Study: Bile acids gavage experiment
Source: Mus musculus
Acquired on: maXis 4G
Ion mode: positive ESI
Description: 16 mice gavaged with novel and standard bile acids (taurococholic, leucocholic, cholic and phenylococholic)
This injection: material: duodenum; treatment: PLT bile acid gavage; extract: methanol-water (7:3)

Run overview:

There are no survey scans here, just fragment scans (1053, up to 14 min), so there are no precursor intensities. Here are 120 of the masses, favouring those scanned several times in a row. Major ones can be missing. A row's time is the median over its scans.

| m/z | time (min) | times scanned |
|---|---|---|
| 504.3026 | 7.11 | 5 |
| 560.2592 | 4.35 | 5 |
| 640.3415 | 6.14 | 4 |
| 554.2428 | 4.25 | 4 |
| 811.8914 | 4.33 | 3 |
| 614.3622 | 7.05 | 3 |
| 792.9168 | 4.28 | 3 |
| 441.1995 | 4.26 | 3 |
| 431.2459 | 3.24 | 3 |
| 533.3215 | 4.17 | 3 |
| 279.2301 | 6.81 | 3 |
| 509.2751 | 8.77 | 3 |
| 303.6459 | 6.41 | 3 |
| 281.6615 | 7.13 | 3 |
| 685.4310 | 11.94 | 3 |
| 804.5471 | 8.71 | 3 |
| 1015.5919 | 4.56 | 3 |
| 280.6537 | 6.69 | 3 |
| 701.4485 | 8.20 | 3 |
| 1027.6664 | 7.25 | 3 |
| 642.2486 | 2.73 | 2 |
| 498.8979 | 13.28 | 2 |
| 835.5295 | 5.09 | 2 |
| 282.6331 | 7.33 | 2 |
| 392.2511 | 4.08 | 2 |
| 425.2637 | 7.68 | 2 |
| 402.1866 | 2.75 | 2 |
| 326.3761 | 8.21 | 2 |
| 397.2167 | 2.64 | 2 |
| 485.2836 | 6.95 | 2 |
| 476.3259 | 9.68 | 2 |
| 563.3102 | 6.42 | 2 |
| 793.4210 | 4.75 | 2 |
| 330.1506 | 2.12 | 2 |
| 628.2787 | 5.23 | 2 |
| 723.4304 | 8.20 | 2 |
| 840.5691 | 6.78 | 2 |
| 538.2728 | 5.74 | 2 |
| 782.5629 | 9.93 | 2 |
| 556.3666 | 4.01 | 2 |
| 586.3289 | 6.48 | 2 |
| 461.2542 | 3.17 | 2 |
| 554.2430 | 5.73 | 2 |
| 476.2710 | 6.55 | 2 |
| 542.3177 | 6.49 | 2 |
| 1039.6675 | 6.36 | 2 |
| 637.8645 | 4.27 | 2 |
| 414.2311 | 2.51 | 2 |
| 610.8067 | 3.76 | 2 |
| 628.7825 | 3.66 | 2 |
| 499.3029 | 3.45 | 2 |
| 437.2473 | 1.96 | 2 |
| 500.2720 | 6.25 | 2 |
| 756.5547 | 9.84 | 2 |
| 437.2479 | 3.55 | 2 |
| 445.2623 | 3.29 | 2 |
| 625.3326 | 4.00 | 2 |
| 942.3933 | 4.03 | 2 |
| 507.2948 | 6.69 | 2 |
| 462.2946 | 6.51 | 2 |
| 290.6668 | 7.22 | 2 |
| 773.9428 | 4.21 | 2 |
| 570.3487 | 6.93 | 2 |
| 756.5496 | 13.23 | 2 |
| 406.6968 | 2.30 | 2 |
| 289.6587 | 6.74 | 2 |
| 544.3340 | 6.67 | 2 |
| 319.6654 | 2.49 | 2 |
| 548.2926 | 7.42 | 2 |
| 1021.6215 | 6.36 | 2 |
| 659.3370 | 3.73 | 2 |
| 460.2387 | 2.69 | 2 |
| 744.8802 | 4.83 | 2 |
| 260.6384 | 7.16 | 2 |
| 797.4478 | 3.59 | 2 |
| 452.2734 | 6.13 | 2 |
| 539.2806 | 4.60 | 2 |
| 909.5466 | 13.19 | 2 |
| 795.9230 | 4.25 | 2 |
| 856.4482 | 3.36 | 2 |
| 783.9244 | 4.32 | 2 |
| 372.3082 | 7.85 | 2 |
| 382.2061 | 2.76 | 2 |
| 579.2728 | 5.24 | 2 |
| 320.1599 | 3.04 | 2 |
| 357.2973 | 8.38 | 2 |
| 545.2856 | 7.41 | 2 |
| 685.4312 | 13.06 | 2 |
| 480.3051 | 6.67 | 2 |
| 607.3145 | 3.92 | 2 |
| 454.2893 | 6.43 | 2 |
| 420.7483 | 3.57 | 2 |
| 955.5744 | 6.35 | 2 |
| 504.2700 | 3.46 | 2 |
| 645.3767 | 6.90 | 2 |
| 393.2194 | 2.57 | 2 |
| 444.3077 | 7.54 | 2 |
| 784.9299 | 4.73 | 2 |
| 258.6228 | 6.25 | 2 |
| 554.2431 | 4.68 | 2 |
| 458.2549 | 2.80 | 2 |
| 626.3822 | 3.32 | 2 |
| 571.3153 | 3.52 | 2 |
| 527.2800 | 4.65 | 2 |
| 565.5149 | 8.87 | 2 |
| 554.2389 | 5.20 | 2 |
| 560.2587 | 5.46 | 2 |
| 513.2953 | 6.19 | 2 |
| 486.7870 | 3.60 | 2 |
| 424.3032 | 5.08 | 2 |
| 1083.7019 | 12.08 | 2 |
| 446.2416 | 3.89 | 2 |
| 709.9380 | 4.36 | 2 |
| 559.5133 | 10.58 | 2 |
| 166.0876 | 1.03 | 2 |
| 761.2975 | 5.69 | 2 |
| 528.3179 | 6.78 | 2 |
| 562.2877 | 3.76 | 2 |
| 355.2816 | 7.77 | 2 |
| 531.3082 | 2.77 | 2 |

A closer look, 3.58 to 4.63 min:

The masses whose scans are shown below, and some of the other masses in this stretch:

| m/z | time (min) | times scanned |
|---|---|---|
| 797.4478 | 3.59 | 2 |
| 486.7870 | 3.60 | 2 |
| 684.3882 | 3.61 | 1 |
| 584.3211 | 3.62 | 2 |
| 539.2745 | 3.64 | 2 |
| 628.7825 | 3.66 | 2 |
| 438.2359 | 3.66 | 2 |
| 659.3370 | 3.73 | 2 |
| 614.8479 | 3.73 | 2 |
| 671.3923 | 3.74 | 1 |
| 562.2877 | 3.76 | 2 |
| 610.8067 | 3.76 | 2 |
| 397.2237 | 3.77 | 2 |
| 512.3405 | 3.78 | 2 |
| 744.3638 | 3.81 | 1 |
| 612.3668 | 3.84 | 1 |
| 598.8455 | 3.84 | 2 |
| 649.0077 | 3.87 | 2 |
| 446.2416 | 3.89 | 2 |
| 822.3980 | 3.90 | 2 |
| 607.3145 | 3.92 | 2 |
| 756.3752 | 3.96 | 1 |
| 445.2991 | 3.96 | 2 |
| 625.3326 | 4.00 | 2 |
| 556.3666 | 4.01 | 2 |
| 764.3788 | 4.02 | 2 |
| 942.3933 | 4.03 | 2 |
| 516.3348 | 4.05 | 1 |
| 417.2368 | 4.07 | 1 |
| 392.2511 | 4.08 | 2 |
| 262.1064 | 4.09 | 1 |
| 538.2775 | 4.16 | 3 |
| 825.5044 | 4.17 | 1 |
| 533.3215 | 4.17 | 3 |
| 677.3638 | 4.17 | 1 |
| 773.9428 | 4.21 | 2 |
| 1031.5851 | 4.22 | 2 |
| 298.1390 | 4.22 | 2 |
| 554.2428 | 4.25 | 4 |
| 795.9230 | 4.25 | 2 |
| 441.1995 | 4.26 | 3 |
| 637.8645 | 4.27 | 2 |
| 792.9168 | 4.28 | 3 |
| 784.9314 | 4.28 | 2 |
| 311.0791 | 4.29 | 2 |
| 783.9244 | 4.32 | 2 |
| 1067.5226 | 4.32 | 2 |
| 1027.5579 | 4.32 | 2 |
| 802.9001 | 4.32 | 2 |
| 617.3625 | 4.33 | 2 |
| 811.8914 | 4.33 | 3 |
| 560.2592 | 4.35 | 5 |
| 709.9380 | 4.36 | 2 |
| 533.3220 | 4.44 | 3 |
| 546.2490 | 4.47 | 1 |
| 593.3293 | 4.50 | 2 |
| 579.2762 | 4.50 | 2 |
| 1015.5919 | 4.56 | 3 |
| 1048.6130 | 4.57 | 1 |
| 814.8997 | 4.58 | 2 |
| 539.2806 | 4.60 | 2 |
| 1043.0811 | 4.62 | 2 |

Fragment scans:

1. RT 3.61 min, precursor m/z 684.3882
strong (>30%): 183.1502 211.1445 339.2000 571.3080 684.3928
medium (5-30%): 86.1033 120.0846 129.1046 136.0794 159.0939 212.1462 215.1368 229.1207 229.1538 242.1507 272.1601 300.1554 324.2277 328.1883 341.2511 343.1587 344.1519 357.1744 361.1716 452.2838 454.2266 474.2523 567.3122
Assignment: Ion C31H54N7O10+, likely [M+H]+ of C31H53N7O10; structure open. Estimated probability 0.97.
Peaks:
- 183.1502 C10H19N2O+
- 211.1445 C11H19N2O2+
- 229.1207 C11H13N6+
- 242.1507 C11H20N3O3+
- 272.1601 C12H22N3O4+
- 300.1554 C13H22N3O5+
- 324.2277 C17H30N3O3+
- 341.2511 C12H33N6O5+
- 454.2266 C15H32N7O9+
- 567.3122 C26H43N6O8+
- 571.3080 C25H43N6O9+
- 684.3928 C31H54N7O10+ precursor

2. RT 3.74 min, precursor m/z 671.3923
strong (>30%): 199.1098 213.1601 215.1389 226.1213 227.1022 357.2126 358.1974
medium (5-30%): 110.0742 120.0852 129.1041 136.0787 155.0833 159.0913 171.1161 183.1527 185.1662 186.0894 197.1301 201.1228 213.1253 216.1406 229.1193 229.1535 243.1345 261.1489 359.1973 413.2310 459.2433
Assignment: Ion C31H55N6O10+, likely [M+H]+ of C31H54N6O10; structure open. A better scan would help confirm this. Estimated probability 0.85.
Peaks:
- 159.0913 C10H11N2+
- 171.1161 C13H15+
- 185.1662 C10H21N2O+
- 199.1098 C12H13N3+•
- 201.1228 C9H17N2O3+
- 213.1253 C13H15N3+•
- 213.1601 C11H21N2O2+
- 215.1389 C10H19N2O3+
- 227.1022 C10H15N2O4+
- 261.1489 C16H21O3+
- 358.1974 C16H28N3O6+
- 413.2310 C20H33N2O7+

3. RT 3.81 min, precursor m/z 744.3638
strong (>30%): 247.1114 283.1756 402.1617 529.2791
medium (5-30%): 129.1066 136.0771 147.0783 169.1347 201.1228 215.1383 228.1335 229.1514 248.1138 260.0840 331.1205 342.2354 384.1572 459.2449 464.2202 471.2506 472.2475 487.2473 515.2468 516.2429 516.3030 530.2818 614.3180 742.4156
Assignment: Level 4: C40H47F2N7O5 | [M+H]+.
Peaks:
- 136.0771 C5H11FNO2+
- 169.1347 C9H17N2O+
- 201.1228 C9H17N2O3+
- 229.1514 C12H19F2N2+

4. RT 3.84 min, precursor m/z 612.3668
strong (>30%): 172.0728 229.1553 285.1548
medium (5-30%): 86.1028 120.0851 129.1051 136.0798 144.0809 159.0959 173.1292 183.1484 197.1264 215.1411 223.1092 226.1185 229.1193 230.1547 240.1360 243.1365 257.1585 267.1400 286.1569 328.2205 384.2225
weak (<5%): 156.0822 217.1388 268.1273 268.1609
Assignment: Ion C28H50N7O8+, likely [M+H]+ of C28H49N7O8; structure open. Estimated probability 0.90.
Peaks:
- 144.0809 C10H10N+
- 172.0728 C6H10N3O3+
- 173.1292 C8H17N2O2+
- 215.1411 C13H17N3+•
- 223.1092 C11H15N2O3+
- 226.1185 C10H16N3O3+
- 229.1553 C11H21N2O3+
- 230.1547 C15H20NO+
- 243.1365 C12H15N6+
- 257.1585 C6H21N6O5+
- 268.1609 C8H22N5O5+
- 328.2205 C11H30N5O6+

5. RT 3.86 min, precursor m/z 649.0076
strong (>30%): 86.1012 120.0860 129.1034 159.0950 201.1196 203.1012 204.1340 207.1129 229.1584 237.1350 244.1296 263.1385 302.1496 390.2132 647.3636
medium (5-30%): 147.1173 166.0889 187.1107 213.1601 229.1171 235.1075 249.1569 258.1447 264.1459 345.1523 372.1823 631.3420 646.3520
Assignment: By mass alone: 147.1173 C11H15+, 129.1034 C6H13N2O+. No confident formula. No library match.

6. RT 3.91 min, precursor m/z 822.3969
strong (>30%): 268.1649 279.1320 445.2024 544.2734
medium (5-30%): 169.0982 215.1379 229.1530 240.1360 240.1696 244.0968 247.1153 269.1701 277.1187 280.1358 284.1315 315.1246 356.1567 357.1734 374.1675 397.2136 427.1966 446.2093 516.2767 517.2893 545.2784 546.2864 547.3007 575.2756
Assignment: Ion C41H56N7O11+, likely [M+H]+ of C41H55N7O11; structure open. Estimated probability 0.83. Class: Carboxylic acids and derivatives.
Peaks:
- 169.0982 C8H13N2O2+
- 244.0968 C14H14NO3+
- 247.1153 C7H15N6O4+
- 268.1649 C13H22N3O3+

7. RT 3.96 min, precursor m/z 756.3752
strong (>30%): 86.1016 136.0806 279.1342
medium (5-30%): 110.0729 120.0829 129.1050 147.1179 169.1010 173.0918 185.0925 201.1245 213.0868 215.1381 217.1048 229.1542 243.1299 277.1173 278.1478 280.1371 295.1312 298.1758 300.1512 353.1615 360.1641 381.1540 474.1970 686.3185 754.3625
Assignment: By mass alone: 173.0918 C7H13N2O3+, 169.1010 C13H13+, 147.1179 C11H15+. No confident formula. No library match.

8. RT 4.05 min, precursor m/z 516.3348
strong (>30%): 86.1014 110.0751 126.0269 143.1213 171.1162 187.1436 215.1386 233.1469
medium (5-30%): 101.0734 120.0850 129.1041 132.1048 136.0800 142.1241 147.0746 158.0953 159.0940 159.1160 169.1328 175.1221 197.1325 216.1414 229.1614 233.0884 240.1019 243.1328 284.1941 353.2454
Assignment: Ion formula probably C24H46N5O7+. A better scan would help confirm this.

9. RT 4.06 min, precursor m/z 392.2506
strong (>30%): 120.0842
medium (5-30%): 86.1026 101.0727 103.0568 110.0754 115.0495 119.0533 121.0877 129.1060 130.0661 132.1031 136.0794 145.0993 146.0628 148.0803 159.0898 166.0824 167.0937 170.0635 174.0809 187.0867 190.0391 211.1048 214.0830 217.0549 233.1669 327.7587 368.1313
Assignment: Composition C21H34N3O4+; not identified further. A better scan would help confirm this. Some main peaks are unassigned, so the spectrum may be mixed.

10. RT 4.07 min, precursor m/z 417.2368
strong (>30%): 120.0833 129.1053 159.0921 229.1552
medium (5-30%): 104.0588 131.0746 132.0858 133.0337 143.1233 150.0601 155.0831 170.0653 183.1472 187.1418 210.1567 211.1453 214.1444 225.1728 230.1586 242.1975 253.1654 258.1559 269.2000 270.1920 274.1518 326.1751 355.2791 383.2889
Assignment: Losses from the precursor: C3H9NO2 to 326.1751. By mass alone: 159.0921 C10H11N2+. Often a marker: 159.0921 (tryptophan immonium); isomers are possible. No confident formula. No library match.

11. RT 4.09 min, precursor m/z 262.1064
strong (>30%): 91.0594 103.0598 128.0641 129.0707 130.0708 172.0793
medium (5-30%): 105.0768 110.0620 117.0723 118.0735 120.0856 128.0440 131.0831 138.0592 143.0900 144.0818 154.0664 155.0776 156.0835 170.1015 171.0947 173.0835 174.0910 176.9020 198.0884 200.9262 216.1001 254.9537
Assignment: Ion formula probably C14H16NO4+. A better scan would help confirm this. Some main peaks are unassigned, so the spectrum may be mixed.

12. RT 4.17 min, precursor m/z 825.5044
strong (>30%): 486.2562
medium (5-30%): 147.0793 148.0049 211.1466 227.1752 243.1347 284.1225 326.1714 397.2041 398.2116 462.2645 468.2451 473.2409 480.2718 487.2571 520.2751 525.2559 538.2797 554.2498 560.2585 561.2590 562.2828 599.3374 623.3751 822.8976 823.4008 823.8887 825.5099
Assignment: Ion formula probably C39H69N8O11+. A better scan would help confirm this. Estimated probability 0.74.
Peaks:
- 227.1752 C12H23N2O2+
- 462.2645 C17H40N3O11+
- 480.2718 C24H38N3O7+
- 486.2562 C21H36N5O8+
- 525.2559 C24H37N4O9+
- 538.2797 C26H40N3O9+
- 554.2498 C24H36N5O10+
- 560.2585 C23H38N5O11+
- 562.2828 C22H40N7O10+
- 825.5099 C39H69N8O11+ precursor

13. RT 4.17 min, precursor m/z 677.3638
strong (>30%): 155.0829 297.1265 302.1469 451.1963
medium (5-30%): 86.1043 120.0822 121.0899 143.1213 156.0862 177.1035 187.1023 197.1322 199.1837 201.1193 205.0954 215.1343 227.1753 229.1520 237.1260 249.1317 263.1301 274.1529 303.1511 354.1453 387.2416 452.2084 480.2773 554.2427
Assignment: Ion C33H53N6O7S+, likely [M+H]+ of C33H52N6O7S; structure open. Estimated probability 0.86. Class: Polypeptides.
Peaks:
- 177.1035 C10H13N2O+
- 187.1023 C7H15N4S+
- 197.1322 C15H17+
- 227.1753 C12H23N2O2+
- 302.1469 C11H20N5O5+

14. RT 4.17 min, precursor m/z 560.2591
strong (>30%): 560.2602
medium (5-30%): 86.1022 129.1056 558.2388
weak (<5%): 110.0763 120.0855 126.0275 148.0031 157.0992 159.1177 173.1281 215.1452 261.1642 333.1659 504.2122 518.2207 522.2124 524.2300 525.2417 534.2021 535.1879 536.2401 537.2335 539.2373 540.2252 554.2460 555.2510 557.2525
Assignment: By mass alone: 159.1177 C12H15+. No confident formula. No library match.

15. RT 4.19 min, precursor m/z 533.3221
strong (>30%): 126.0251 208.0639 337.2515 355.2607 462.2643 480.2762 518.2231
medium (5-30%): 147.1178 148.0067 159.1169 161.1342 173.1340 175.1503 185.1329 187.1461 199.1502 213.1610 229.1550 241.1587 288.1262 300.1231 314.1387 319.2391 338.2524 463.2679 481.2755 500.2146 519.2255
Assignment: [M+NH4]+ of C26H45NO7S. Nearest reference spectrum Taurocholic acid, CC(CCC(=O)NCCS(=O)(=O)O)C1CCC2C3C(O)CC4CC(O)CCC4(C)C3CC(O)C12C; the fit is partial, so an isomer is as likely.
Peaks:
- 126.0251 C5H6N2S+•
- 147.1178 C11H15+
- 159.1169 C12H15+
- 185.1329 C14H17+
- 208.0639 C7H14NO4S+
- 213.1610 C11H21N2O2+
- 229.1550 C11H21N2O3+
- 241.1587 C17H21O+
- 319.2391 C19H31N2O2+
- 480.2762 C26H42NO5S+ (loss of 2 H2O + NH3)

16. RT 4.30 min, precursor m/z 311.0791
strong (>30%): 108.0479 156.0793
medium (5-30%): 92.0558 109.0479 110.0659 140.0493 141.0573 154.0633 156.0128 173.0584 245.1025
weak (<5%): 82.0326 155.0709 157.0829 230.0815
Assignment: Likely Sulfadimethoxine, COc1cc(NS(=O)(=O)c2ccc(N)cc2)nc(OC)n1 (C12H14N4O4S, [M+H]+). Estimated probability 0.78.
Peaks:
- 108.0479 C3H10NOS+
- 141.0573 C10H7N+•
- 154.0633 C8H10O3+•
- 155.0709 C8H11O3+
- 173.0584 C9H7N3O+•
- 245.1025 C12H13N4O2+ (loss of H2O2S)
Structure candidates for C12H14N4O4S [M+H]+, most likely first:
- Sulfadimethoxine, COc1cc(NS(=O)(=O)c2ccc(N)cc2)nc(OC)n1 (78%)
- Sulfadoxine, COc1ncnc(NS(=O)(=O)c2ccc(N)cc2)c1OC (8%)
- sulphamoprine, COc1cc(OC)nc(NS(=O)(=O)c2ccc(N)cc2)n1 (7%)
- other (7%)

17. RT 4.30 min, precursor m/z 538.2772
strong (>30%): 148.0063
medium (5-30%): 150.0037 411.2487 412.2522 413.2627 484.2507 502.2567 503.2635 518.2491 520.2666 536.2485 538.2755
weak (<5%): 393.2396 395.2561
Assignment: Appears at about the same time as scan 15, and the two masses fit one molecule, C26H45NO7S, as [M+NH4]+ there and [M+Na]+ here. The ion is then C26H45NNaO7S+.
Peaks:
- 148.0063 C4H6NO3S+
- 150.0037 C3H4NO6+
- 538.2755 C26H45NNaO7S+ precursor
Structure candidates for C26H45NO7S [M+Na]+, most likely first:
- taurohyocholic acid, CC(CCC(=O)NCCS(=O)(=O)O)C1CCC2C3C(O)C(O)C4CC(O)CCC4(C)C3CCC12C (16%)
- Taurocholic acid, CC(CCC(=O)NCCS(=O)(=O)O)C1CCC2C3C(O)CC4CC(O)CCC4(C)C3CC(O)C12C (12%)
- CC(CCC(=O)NCCS(=O)(=O)O)C1CCC2C3CC(O)C4CC(O)CCC4(C)C3CC(O)C12C (4%)
- CC(CCC(=O)NCCS(=O)(=O)O)C1CCC2C3C(O)CC4CC(O)CCC4(C)C3C(O)CC12C (3%)
- other (65%)

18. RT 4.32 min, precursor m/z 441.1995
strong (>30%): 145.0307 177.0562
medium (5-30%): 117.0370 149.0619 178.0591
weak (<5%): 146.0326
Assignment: Ion formula probably C24H29N2O6+. A better scan would help confirm this.

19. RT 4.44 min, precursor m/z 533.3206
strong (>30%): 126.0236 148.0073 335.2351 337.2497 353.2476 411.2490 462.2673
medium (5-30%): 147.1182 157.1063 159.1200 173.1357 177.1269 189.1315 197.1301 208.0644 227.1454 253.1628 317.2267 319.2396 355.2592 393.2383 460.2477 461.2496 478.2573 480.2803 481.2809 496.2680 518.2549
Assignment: Ion C26H49N2O7S+, likely [M+NH4]+ of C26H45NO7S; structure open. Estimated probability 0.94. Class: Steroids and steroid derivatives.
Peaks:
- 148.0073 C4H6NO3S+
- 159.1200 C9H19S+
- 173.1357 C10H21S+
- 177.1269 C12H17O+
- 189.1315 C10H21OS+
- 208.0644 C7H14NO4S+
- 253.1628 C15H25OS+
- 317.2267 C16H33N2O2S+
- 319.2396 C19H31N2O2+
- 337.2497 C19H33N2O3+
- 355.2592 C19H35N2O4+
- 411.2490 C21H35N2O6+
- 460.2477 C23H40O7S+•
- 462.2673 C26H40NO4S+
- 480.2803 C26H42NO5S+ (loss of 2 H2O + NH3)
Structure candidates for C26H45NO7S [M+NH4]+, most likely first:
- taurohyocholic acid, CC(CCC(=O)NCCS(=O)(=O)O)C1CCC2C3C(O)C(O)C4CC(O)CCC4(C)C3CCC12C (14%)
- CC(CCC(=O)NCCS(=O)(=O)O)C1CCC2C3(O)CCC4CC(O)CCC4(C)C3CC(O)C12C (8%)
- CC(CCC(=O)NCCS(=O)(=O)O)C1CCC2C3C(O)CC4CC(O)CCC4(C)C3(O)CCC12C (4%)
- CC(CCC(=O)NCCS(=O)(=O)O)C1CCC2(O)C3C(O)CC4CC(O)CCC4(C)C3CCC12C (4%)
- Taurocholic acid, CC(CCC(=O)NCCS(=O)(=O)O)C1CCC2C3C(O)CC4CC(O)CCC4(C)C3CC(O)C12C (3%)
- other (67%)

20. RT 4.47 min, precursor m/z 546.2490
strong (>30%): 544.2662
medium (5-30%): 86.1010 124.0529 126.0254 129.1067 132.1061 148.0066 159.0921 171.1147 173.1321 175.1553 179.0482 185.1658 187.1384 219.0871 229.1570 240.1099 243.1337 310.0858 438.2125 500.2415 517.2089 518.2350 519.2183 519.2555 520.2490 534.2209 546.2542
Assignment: By mass alone: 173.1321 C13H17+, 159.0921 C10H11N2+. No confident formula. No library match.

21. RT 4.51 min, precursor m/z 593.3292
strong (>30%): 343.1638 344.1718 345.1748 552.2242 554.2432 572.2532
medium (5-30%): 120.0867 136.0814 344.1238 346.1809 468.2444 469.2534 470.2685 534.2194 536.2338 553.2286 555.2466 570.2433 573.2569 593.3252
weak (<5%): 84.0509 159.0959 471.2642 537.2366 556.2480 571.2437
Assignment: Ion C33H45N4O6+, likely [M+H]+ of C33H44N4O6; structure open.

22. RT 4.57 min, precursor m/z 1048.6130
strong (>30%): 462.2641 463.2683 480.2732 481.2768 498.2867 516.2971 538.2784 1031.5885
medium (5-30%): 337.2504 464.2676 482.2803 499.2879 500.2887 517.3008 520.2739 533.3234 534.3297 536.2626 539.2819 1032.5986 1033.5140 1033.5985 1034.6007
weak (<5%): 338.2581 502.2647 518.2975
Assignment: Ion formula probably C52H94N3O14S2+. Another ion of the same compound would help confirm this. Estimated probability 0.87.
Peaks:
- 337.2504 C19H33N2O3+
- 338.2581 C22H32N3+
- 1031.5885 C52H91N2O14S2+ (loss of NH3)
- 1032.5986 C52H92N2O14S2+•

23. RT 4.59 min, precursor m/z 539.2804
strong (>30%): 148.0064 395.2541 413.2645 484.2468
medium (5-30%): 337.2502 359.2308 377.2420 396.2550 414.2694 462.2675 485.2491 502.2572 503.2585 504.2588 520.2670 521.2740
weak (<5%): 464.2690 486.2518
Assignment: [M+Na]+ of C26H45NO7S; a weak lead is Taurocholic acid, CC(CCC(=O)NCCS(=O)(=O)O)C1CCC2C3C(O)CC4CC(O)CCC4(C)C3CC(O)C12C or something close to it. Estimated probability 0.69. Class: Steroids and steroid derivatives. What was isolated is the M+1 isotope of that ion.

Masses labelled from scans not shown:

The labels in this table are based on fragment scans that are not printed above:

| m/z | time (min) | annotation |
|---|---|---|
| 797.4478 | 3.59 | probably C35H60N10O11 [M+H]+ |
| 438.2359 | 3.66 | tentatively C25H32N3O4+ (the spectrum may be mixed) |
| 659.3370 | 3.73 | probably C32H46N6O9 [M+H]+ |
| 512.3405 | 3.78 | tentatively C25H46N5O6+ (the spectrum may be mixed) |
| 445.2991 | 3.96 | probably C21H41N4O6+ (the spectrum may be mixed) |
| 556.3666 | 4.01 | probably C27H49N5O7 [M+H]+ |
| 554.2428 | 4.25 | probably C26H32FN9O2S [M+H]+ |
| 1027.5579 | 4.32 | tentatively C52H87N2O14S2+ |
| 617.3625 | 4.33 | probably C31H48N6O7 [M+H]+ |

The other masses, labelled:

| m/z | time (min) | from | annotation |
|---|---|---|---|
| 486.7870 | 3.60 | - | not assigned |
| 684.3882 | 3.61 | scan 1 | probably C31H53N7O10 [M+H]+ |
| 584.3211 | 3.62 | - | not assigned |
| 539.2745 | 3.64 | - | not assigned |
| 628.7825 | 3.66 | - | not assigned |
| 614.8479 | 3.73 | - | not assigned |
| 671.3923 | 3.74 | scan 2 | probably C31H54N6O10 [M+H]+ |
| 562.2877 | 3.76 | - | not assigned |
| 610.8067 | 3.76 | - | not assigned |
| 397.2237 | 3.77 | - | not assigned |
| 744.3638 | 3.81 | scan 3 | probably C40H47F2N7O5 [M+H]+ |
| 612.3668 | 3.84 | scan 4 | probably C28H49N7O8 [M+H]+ |
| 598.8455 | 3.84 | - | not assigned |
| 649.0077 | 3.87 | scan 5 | not assigned |
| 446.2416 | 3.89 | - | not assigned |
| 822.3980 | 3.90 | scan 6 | probably C41H55N7O11 [M+H]+ |
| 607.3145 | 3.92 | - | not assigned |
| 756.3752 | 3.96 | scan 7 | not assigned |
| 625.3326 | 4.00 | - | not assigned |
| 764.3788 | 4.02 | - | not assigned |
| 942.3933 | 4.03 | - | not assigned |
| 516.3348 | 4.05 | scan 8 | tentatively C24H46N5O7+ |
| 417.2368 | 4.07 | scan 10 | not assigned |
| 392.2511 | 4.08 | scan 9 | probably C21H34N3O4+ (the spectrum may be mixed) |
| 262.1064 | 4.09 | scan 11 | tentatively C14H16NO4+ (the spectrum may be mixed) |
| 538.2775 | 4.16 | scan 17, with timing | probably [M+Na]+ of the molecule that gives 533.3215 (tentatively Taurocholic acid or an isomer) |
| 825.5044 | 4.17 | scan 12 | tentatively C39H69N8O11+ |
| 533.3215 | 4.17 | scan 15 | tentatively Taurocholic acid or an isomer, C26H45NO7S [M+NH4]+ |
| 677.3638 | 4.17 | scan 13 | probably C33H52N6O7S [M+H]+ |
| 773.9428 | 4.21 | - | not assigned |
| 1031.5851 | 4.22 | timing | probably [2M+H]+ of the molecule that gives 533.3215 (tentatively Taurocholic acid or an isomer) |
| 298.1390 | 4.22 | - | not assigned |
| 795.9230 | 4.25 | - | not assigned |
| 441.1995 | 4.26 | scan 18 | tentatively C24H29N2O6+ |
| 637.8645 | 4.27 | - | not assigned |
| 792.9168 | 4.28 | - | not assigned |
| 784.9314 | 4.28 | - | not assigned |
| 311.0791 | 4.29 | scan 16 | likely Sulfadimethoxine, C12H14N4O4S [M+H]+, often an added standard |
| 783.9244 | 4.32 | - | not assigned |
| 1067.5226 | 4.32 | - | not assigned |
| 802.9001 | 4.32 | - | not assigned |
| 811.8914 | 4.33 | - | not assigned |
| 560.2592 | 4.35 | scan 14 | not assigned |
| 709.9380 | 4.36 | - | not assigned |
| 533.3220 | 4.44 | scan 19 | probably C26H45NO7S [M+NH4]+ |
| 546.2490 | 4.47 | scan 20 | not assigned |
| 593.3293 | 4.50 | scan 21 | probably C33H44N4O6 [M+H]+ |
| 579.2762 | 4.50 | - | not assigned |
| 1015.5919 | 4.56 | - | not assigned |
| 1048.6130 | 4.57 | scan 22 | tentatively C52H94N3O14S2+ |
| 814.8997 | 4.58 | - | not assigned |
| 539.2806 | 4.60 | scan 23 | perhaps an isotope peak of C26H45NNaO7S+ |
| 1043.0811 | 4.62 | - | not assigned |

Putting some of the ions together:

- At 4.17 min, 3 masses probably come from one molecule, tentatively Taurocholic acid or an isomer (C26H45NO7S): 533.3215 [M+NH4]+, 538.2775 [M+Na]+ and 1031.5851 [2M+H]+.